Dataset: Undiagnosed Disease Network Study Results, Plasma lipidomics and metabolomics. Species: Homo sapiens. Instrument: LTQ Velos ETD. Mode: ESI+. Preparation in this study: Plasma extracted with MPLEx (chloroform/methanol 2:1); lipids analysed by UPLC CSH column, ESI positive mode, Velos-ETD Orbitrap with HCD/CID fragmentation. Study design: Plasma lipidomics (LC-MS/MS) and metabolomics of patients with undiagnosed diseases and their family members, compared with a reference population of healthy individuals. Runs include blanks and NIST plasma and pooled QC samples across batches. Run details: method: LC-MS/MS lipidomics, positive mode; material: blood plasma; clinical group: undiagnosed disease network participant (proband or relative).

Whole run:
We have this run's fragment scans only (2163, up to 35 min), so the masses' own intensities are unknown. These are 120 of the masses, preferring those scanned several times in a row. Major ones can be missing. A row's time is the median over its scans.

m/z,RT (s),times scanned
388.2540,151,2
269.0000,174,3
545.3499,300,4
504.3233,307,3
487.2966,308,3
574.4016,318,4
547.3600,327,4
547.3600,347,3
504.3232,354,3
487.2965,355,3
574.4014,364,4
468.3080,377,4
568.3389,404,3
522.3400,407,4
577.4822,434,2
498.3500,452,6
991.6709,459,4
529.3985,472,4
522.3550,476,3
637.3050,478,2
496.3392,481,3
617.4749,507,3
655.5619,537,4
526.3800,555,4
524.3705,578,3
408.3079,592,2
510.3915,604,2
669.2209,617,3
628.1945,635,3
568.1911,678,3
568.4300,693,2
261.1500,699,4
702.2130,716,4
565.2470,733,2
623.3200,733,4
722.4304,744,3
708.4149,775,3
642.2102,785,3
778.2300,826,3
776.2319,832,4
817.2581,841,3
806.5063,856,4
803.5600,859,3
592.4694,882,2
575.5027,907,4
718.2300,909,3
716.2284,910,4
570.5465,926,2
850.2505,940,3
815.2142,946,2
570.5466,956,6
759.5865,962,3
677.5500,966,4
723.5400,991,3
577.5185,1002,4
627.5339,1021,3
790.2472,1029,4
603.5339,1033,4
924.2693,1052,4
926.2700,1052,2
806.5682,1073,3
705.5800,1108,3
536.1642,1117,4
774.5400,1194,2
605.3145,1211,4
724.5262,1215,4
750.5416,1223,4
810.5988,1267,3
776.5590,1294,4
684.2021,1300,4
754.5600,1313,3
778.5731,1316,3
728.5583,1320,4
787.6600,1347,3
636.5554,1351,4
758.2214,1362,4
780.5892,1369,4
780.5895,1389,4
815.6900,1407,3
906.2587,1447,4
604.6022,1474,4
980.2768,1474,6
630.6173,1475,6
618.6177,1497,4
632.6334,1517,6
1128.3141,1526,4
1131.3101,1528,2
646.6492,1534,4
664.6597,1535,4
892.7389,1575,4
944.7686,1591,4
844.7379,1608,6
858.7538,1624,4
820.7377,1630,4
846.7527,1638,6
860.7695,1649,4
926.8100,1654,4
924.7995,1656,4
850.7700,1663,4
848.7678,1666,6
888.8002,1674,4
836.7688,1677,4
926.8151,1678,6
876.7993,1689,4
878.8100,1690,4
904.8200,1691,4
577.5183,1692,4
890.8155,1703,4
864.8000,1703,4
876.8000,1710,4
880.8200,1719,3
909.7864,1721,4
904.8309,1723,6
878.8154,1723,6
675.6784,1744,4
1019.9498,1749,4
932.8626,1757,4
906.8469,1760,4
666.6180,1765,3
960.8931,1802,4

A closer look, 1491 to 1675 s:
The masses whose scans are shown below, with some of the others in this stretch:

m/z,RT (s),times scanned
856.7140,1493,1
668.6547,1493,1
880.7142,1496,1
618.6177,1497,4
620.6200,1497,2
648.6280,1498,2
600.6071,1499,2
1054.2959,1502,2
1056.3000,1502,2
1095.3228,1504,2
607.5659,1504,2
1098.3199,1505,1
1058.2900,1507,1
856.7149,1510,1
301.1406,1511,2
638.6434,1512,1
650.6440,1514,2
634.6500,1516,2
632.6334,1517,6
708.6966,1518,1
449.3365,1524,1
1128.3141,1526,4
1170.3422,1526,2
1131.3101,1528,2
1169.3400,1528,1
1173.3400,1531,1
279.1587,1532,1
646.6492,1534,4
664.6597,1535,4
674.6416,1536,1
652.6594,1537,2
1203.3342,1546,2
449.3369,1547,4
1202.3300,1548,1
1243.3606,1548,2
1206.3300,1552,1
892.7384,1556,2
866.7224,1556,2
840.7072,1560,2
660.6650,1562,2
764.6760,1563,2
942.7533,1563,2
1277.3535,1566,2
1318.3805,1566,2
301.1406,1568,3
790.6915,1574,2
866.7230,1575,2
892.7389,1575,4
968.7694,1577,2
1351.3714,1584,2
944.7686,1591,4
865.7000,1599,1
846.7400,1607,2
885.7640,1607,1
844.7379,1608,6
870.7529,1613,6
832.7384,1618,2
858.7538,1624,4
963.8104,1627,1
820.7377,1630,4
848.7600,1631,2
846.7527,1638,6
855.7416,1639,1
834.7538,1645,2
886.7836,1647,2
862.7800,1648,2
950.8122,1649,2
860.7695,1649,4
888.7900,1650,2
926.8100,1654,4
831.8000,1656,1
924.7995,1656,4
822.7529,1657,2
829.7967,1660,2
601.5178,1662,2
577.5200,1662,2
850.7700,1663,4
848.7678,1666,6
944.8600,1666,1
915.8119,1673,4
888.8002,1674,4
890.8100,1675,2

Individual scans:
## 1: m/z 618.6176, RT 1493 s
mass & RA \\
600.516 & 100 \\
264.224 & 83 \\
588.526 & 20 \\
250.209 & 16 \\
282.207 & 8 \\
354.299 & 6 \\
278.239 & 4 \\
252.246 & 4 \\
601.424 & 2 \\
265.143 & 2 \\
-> Ion formula C41H80NO2+; adduct and structure open. A better scan would help confirm this. Much of the strong signal is not assigned to this ion.

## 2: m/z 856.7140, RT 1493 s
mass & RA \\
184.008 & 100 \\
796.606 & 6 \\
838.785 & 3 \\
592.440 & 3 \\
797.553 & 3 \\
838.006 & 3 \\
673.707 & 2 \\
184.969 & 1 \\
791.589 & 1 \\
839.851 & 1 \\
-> Best ion formula, uncertain: C50H99NO7P+. A better scan would help confirm this.

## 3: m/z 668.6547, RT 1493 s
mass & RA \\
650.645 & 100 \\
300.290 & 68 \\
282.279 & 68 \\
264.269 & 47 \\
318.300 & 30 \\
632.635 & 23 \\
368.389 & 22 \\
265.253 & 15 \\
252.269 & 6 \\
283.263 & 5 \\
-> Probably Cer 42:0;O3, C42H85NO4, as [M+H]+.
Peaks: m/z 650.645 C42H84NO3+; m/z 632.635 C42H82NO2+; m/z 368.389 C24H50NO+; m/z 318.300 C18H40NO3+; m/z 300.290 C18H38NO2+; m/z 283.263 C18H35O2+; m/z 282.279 C18H36NO+; m/z 265.253 C18H33O+; m/z 264.269 C18H34N+; m/z 252.269 C17H34N+

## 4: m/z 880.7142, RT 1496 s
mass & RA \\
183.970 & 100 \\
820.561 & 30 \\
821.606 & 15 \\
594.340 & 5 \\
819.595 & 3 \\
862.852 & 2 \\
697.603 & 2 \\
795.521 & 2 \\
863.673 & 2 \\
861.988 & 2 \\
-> Best ion formula, uncertain: C52H99NO7P+. A better scan would help confirm this. Much of the strong signal is not assigned to this ion.

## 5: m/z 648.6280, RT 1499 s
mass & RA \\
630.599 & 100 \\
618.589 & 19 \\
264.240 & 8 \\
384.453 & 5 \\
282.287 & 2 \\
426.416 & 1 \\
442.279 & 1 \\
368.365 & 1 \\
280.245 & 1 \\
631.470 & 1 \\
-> Likely inorganic or metal-containing ion.

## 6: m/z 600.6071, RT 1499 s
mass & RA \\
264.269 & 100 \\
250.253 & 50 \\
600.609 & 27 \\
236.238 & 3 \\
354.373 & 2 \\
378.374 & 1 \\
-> Probably Cer 41:1;O2, C41H81NO3, as [M+H-2H2O]+.
Peaks: m/z 600.609 C41H78NO+ (precursor); m/z 264.269 C18H34N+; m/z 250.253 C17H32N+

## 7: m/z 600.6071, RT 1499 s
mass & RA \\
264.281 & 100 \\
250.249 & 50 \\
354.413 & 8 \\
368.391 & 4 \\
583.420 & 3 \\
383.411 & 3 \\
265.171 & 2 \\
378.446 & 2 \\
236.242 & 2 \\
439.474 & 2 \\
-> Probably Cer 41:1;O2, C41H81NO3, as [M+H-2H2O]+. A better scan would help confirm this.

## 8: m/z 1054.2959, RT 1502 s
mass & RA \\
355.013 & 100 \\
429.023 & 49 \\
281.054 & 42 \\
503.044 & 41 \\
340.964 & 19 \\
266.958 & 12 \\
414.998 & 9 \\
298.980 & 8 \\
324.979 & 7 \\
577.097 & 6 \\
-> Likely siloxane background ion. A better scan would help confirm this.

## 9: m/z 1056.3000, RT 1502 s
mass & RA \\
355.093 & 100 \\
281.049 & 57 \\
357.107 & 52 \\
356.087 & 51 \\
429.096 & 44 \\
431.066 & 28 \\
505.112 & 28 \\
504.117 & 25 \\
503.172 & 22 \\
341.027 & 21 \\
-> Likely siloxane background ion. A better scan would help confirm this.

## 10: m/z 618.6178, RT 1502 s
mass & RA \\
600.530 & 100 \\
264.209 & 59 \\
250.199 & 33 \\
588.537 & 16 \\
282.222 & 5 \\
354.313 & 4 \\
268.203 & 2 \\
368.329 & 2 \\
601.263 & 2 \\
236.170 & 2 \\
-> Ion formula C41H80NO2+; adduct and structure open. A better scan would help confirm this. Much of the strong signal is not assigned to this ion.

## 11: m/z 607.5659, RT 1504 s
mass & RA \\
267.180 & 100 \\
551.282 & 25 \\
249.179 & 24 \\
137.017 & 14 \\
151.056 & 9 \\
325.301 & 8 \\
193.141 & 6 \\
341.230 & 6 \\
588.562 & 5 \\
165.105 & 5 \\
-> Ion formula C39H75O4+; adduct and structure open. A better scan would help confirm this. Much of the strong signal is not assigned to this ion.

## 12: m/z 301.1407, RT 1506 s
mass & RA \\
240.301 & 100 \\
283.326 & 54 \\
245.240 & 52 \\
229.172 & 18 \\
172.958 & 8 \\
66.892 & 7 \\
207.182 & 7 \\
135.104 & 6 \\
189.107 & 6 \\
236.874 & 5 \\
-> Ion formula C16H22NaO4+; adduct and structure open. Another ion of the same compound would help confirm this. Much of the strong signal is not assigned to this ion.

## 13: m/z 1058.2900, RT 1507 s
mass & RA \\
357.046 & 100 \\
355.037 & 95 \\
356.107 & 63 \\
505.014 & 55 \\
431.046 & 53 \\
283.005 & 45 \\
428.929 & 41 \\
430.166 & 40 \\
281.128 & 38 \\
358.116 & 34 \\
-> Likely siloxane background ion. A better scan would help confirm this.

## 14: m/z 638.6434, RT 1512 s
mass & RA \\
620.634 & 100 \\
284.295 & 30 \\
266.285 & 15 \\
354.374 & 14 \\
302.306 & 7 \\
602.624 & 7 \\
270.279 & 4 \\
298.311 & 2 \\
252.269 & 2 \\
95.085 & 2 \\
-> Probably Cer 41:0;O2, C41H83NO3, as [M+H]+.
Peaks: m/z 620.634 C41H82NO2+; m/z 602.624 C41H80NO+; m/z 354.374 C23H48NO+; m/z 302.306 C18H40NO2+; m/z 284.295 C18H38NO+; m/z 270.279 C17H36NO+; m/z 266.285 C18H36N+

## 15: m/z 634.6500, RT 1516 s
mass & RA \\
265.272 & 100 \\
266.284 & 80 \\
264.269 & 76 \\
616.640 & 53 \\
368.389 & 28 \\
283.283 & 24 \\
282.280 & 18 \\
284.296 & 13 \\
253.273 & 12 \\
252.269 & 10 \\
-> Best ion formula, uncertain: C42H84NO2+.
Structure candidates for C42H83NO2 [M+H]+, most likely first: N-[(E,2S,3R)-3-hydroxyoctadec-4-en-2-yl]tetracosanamide, CCCCCCCCCCCCCC=CC(O)C(C)NC(=O)CCCCCCCCCCCCCCCCCCCCCCC: 0.12; CCCCCCCCCCCCCC=CC(O)CCNC(=O)CCCCCCCCCCCCCCCCCCCCCCC (in silico): 0.05; CCCCCCCCCCCCCC=CCC(CO)NC(=O)CCCCCCCCCCCCCCCCCCCCCCC (in silico): 0.03; other: 0.80
Peaks: m/z 616.640 C42H82NO+; m/z 368.389 C24H50NO+; m/z 284.296 C18H38NO+; m/z 282.280 C18H36NO+; m/z 266.284 C18H36N+; m/z 264.269 C18H34N+; m/z 252.269 C17H34N+

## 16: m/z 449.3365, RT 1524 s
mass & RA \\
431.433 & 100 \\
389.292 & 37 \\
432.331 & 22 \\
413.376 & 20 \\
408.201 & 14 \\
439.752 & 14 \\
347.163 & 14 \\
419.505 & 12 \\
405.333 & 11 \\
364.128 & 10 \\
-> Best ion formula, uncertain: C26H45N2O4+. A better scan would help confirm this. Much of the strong signal is not assigned to this ion.

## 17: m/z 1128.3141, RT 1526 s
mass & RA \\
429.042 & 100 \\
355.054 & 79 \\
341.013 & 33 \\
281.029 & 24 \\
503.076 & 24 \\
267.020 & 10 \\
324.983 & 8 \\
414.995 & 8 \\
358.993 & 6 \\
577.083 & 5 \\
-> Likely siloxane background ion. A better scan would help confirm this.

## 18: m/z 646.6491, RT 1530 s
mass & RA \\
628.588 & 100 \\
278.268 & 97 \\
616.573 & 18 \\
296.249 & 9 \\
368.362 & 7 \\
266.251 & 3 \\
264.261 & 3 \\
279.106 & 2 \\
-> Ion formula C43H84NO2+; adduct and structure open. A better scan would help confirm this. Much of the strong signal is not assigned to this ion.

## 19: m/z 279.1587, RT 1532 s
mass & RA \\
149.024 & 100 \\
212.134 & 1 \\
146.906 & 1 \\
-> Ion C16H23O4+, likely [M+H]+ of C16H22O4; structure open.
Structure candidates for C16H22O4 [M+H]+, most likely first: Dibutyl phthalate, CCCCOC(=O)c1ccccc1C(=O)OCCCC: 0.27; Diisobutyl phthalate, CC(C)COC(=O)c1ccccc1C(=O)OCC(C)C: 0.06; Octyl hydrogen phthalate, CCCCCCCCOC(=O)c1ccccc1C(=O)O: 0.05; other: 0.62
Peaks: m/z 149.024 C8H5O3+

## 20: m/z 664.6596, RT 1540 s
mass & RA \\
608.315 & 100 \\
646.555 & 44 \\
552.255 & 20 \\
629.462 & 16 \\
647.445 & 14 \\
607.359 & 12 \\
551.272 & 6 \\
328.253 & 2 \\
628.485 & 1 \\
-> Best ion formula, uncertain: C43H86NO3+. A better scan would help confirm this. Much of the strong signal is not assigned to this ion.

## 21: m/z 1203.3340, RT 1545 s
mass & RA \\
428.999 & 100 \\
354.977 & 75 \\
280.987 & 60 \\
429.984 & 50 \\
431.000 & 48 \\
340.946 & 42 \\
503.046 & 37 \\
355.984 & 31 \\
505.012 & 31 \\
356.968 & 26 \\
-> Likely siloxane background ion. A better scan would help confirm this.

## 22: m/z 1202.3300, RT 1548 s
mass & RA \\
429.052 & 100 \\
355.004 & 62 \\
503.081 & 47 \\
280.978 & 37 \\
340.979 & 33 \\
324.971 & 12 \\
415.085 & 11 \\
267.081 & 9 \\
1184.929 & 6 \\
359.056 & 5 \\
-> Likely siloxane background ion. A better scan would help confirm this.

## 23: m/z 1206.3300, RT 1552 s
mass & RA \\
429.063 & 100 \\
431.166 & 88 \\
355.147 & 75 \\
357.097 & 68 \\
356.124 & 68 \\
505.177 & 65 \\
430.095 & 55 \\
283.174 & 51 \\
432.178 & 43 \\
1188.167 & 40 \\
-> Likely siloxane background ion. A better scan would help confirm this.

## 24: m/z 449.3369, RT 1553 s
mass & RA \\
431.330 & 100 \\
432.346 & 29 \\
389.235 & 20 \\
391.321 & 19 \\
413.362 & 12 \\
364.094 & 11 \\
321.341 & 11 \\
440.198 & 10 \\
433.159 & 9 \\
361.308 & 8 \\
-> Best ion formula, uncertain: C26H45N2O4+.

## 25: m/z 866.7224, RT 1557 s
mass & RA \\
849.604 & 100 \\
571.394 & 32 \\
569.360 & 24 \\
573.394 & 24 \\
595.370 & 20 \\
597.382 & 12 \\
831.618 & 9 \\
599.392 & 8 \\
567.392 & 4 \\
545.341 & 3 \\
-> Best ion formula, uncertain: C55H96NO6+. Much of the strong signal is not assigned to this ion.

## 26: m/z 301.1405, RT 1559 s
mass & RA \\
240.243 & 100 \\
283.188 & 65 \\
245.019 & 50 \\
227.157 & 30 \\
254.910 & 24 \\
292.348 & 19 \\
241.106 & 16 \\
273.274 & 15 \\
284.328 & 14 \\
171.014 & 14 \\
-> Best ion formula, uncertain: C16H22NaO4+. A better scan would help confirm this. Much of the strong signal is not assigned to this ion.

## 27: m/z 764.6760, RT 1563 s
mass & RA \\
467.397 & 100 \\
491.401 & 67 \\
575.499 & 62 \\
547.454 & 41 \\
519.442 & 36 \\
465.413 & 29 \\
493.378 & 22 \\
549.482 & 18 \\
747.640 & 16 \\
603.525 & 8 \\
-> Ion formula C47H90NO6+; adduct and structure open.

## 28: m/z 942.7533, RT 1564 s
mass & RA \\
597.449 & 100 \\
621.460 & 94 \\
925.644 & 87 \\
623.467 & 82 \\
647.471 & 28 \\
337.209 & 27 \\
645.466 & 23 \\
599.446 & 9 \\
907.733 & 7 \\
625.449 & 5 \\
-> Best ion formula, uncertain: C61H100NO6+.

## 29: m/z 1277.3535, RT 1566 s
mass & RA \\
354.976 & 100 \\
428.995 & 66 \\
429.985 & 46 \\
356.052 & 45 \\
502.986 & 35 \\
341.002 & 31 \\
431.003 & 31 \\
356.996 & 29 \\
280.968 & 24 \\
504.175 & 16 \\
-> Likely siloxane background ion. A better scan would help confirm this.

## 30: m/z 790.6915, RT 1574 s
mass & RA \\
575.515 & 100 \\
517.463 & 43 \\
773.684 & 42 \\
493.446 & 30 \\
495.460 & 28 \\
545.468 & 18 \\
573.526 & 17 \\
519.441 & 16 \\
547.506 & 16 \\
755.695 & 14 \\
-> Best ion formula, uncertain: C49H92NO6+. A better scan would help confirm this.

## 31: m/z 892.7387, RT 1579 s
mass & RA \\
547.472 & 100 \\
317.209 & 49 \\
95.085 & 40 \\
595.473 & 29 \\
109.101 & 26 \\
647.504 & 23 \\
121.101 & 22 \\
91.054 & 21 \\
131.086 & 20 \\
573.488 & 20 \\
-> Lipid: TG 54:8 (C57H94O6, [M+NH4]+).
Peaks: m/z 647.504 C43H67O4+; m/z 595.473 C39H63O4+; m/z 573.488 C37H65O4+; m/z 547.472 C35H63O4+; m/z 131.086 C10H11+; m/z 121.101 C9H13+; m/z 109.101 C8H13+; m/z 95.085 C7H11+; m/z 91.054 C7H7+

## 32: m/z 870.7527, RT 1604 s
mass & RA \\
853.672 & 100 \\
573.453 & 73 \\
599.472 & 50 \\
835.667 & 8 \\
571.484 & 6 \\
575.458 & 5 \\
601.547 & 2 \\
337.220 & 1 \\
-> Ion formula C55H100NO6+; adduct and structure open. A better scan would help confirm this.

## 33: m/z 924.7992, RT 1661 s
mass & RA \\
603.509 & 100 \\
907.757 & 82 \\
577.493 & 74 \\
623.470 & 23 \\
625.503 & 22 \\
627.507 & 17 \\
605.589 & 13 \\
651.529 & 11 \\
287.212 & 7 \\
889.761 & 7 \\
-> Best ion formula, uncertain: C59H106NO6+.

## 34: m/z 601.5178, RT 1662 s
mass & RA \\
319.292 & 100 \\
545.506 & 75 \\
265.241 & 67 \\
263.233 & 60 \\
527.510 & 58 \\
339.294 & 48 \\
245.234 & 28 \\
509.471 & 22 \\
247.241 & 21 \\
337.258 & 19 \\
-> Best ion formula, uncertain: C39H69O4+. Much of the strong signal is not assigned to this ion.

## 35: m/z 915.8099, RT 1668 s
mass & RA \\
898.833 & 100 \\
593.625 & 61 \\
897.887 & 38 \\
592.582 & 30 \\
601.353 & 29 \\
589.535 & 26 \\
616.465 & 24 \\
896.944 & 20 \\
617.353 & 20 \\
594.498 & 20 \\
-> Best ion formula, uncertain: C57H107N2O6+. Another ion of the same compound would help confirm this. Much of the strong signal is not assigned to this ion.

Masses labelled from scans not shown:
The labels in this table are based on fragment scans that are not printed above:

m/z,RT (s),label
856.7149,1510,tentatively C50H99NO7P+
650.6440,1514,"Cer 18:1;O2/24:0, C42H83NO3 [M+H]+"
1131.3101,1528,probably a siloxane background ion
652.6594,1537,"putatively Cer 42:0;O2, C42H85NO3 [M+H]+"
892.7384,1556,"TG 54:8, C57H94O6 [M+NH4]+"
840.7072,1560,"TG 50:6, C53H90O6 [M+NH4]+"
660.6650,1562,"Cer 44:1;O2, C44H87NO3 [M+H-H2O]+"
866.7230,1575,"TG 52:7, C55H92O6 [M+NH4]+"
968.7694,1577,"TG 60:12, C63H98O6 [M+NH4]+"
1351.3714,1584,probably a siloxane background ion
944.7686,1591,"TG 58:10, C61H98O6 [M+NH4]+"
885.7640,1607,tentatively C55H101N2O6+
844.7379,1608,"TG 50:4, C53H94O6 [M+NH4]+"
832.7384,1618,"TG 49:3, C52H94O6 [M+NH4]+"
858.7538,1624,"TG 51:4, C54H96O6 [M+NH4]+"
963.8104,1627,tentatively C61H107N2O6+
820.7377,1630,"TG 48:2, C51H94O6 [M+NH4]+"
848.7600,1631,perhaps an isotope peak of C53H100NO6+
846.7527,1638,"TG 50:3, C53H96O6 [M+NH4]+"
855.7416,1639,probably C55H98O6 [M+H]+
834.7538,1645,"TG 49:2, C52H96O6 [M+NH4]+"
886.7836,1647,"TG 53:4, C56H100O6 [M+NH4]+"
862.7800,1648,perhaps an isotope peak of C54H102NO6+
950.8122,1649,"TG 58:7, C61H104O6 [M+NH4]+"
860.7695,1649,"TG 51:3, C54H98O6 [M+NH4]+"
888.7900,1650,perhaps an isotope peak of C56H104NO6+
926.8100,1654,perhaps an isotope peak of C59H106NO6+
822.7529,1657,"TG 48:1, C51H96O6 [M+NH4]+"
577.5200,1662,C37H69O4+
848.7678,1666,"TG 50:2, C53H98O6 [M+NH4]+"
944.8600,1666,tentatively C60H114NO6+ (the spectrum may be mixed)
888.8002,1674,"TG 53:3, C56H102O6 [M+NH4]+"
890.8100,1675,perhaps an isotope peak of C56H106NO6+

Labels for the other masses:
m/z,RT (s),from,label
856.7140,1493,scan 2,tentatively C50H99NO7P+
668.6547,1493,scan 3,"likely Cer 42:0;O3, C42H85NO4 [M+H]+"
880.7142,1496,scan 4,tentatively C52H99NO7P+ (the spectrum may be mixed)
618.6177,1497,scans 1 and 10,probably C41H80NO2+ (the spectrum may be mixed)
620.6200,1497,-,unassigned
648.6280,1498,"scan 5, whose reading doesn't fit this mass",unassigned
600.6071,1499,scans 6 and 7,"likely Cer 41:1;O2, C41H81NO3 [M+H-2H2O]+"
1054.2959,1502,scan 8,probably a siloxane background ion
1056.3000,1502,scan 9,probably a siloxane background ion
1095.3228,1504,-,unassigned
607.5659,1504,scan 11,probably C39H75O4+ (the spectrum may be mixed)
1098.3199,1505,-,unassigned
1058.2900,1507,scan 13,probably a siloxane background ion
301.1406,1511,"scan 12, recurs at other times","probably C16H22NaO4+ (the spectrum may be mixed) (perhaps background, or a peak's tail)"
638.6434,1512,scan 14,"likely Cer 41:0;O2, C41H83NO3 [M+H]+"
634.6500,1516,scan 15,tentatively C42H84NO2+
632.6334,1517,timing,probably [M+H-H2O]+ of the molecule that gives 650.6440 (Cer 18:1;O2/24:0)
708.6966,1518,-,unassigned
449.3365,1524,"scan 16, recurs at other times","tentatively C26H45N2O4+ (the spectrum may be mixed) (perhaps background, or a peak's tail)"
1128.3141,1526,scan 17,probably a siloxane background ion
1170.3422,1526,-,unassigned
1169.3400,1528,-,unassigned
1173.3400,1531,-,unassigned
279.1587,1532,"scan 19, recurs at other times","probably C16H22O4 [M+H]+ (perhaps background, or a peak's tail)"
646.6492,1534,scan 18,probably C43H84NO2+ (the spectrum may be mixed)
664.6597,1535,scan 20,tentatively C43H86NO3+ (the spectrum may be mixed)
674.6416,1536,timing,probably [M+Na]+ of the molecule that gives 652.6594 (putatively Cer 42:0;O2)
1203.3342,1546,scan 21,probably a siloxane background ion
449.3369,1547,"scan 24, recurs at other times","tentatively C26H45N2O4+ (perhaps background, or a peak's tail)"
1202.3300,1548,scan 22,probably a siloxane background ion
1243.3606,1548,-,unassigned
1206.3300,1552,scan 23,probably a siloxane background ion
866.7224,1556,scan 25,tentatively C55H96NO6+ (the spectrum may be mixed)
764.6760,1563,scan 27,probably C47H90NO6+
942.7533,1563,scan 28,tentatively C61H100NO6+
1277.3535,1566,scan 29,probably a siloxane background ion
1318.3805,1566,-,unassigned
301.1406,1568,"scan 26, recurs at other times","tentatively C16H22NaO4+ (the spectrum may be mixed) (perhaps background, or a peak's tail)"
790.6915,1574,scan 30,tentatively C49H92NO6+
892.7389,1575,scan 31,"TG 54:8, C57H94O6 [M+NH4]+"
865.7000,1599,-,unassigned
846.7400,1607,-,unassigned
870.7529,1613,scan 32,probably C55H100NO6+
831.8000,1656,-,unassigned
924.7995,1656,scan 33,tentatively C59H106NO6+
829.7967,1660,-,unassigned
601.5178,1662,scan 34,tentatively C39H69O4+ (the spectrum may be mixed)
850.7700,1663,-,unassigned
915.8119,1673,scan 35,tentatively C57H107N2O6+ (the spectrum may be mixed)

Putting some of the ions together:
- At 1514 s, 2 masses probably come from one molecule, Cer 18:1;O2/24:0 (C42H83NO3): 650.6440 [M+H]+ and 632.6334 [M+H-H2O]+.
- At 1537 s, 2 masses probably come from one molecule, putatively Cer 42:0;O2 (C42H85NO3): 652.6594 [M+H]+ and 674.6416 [M+Na]+.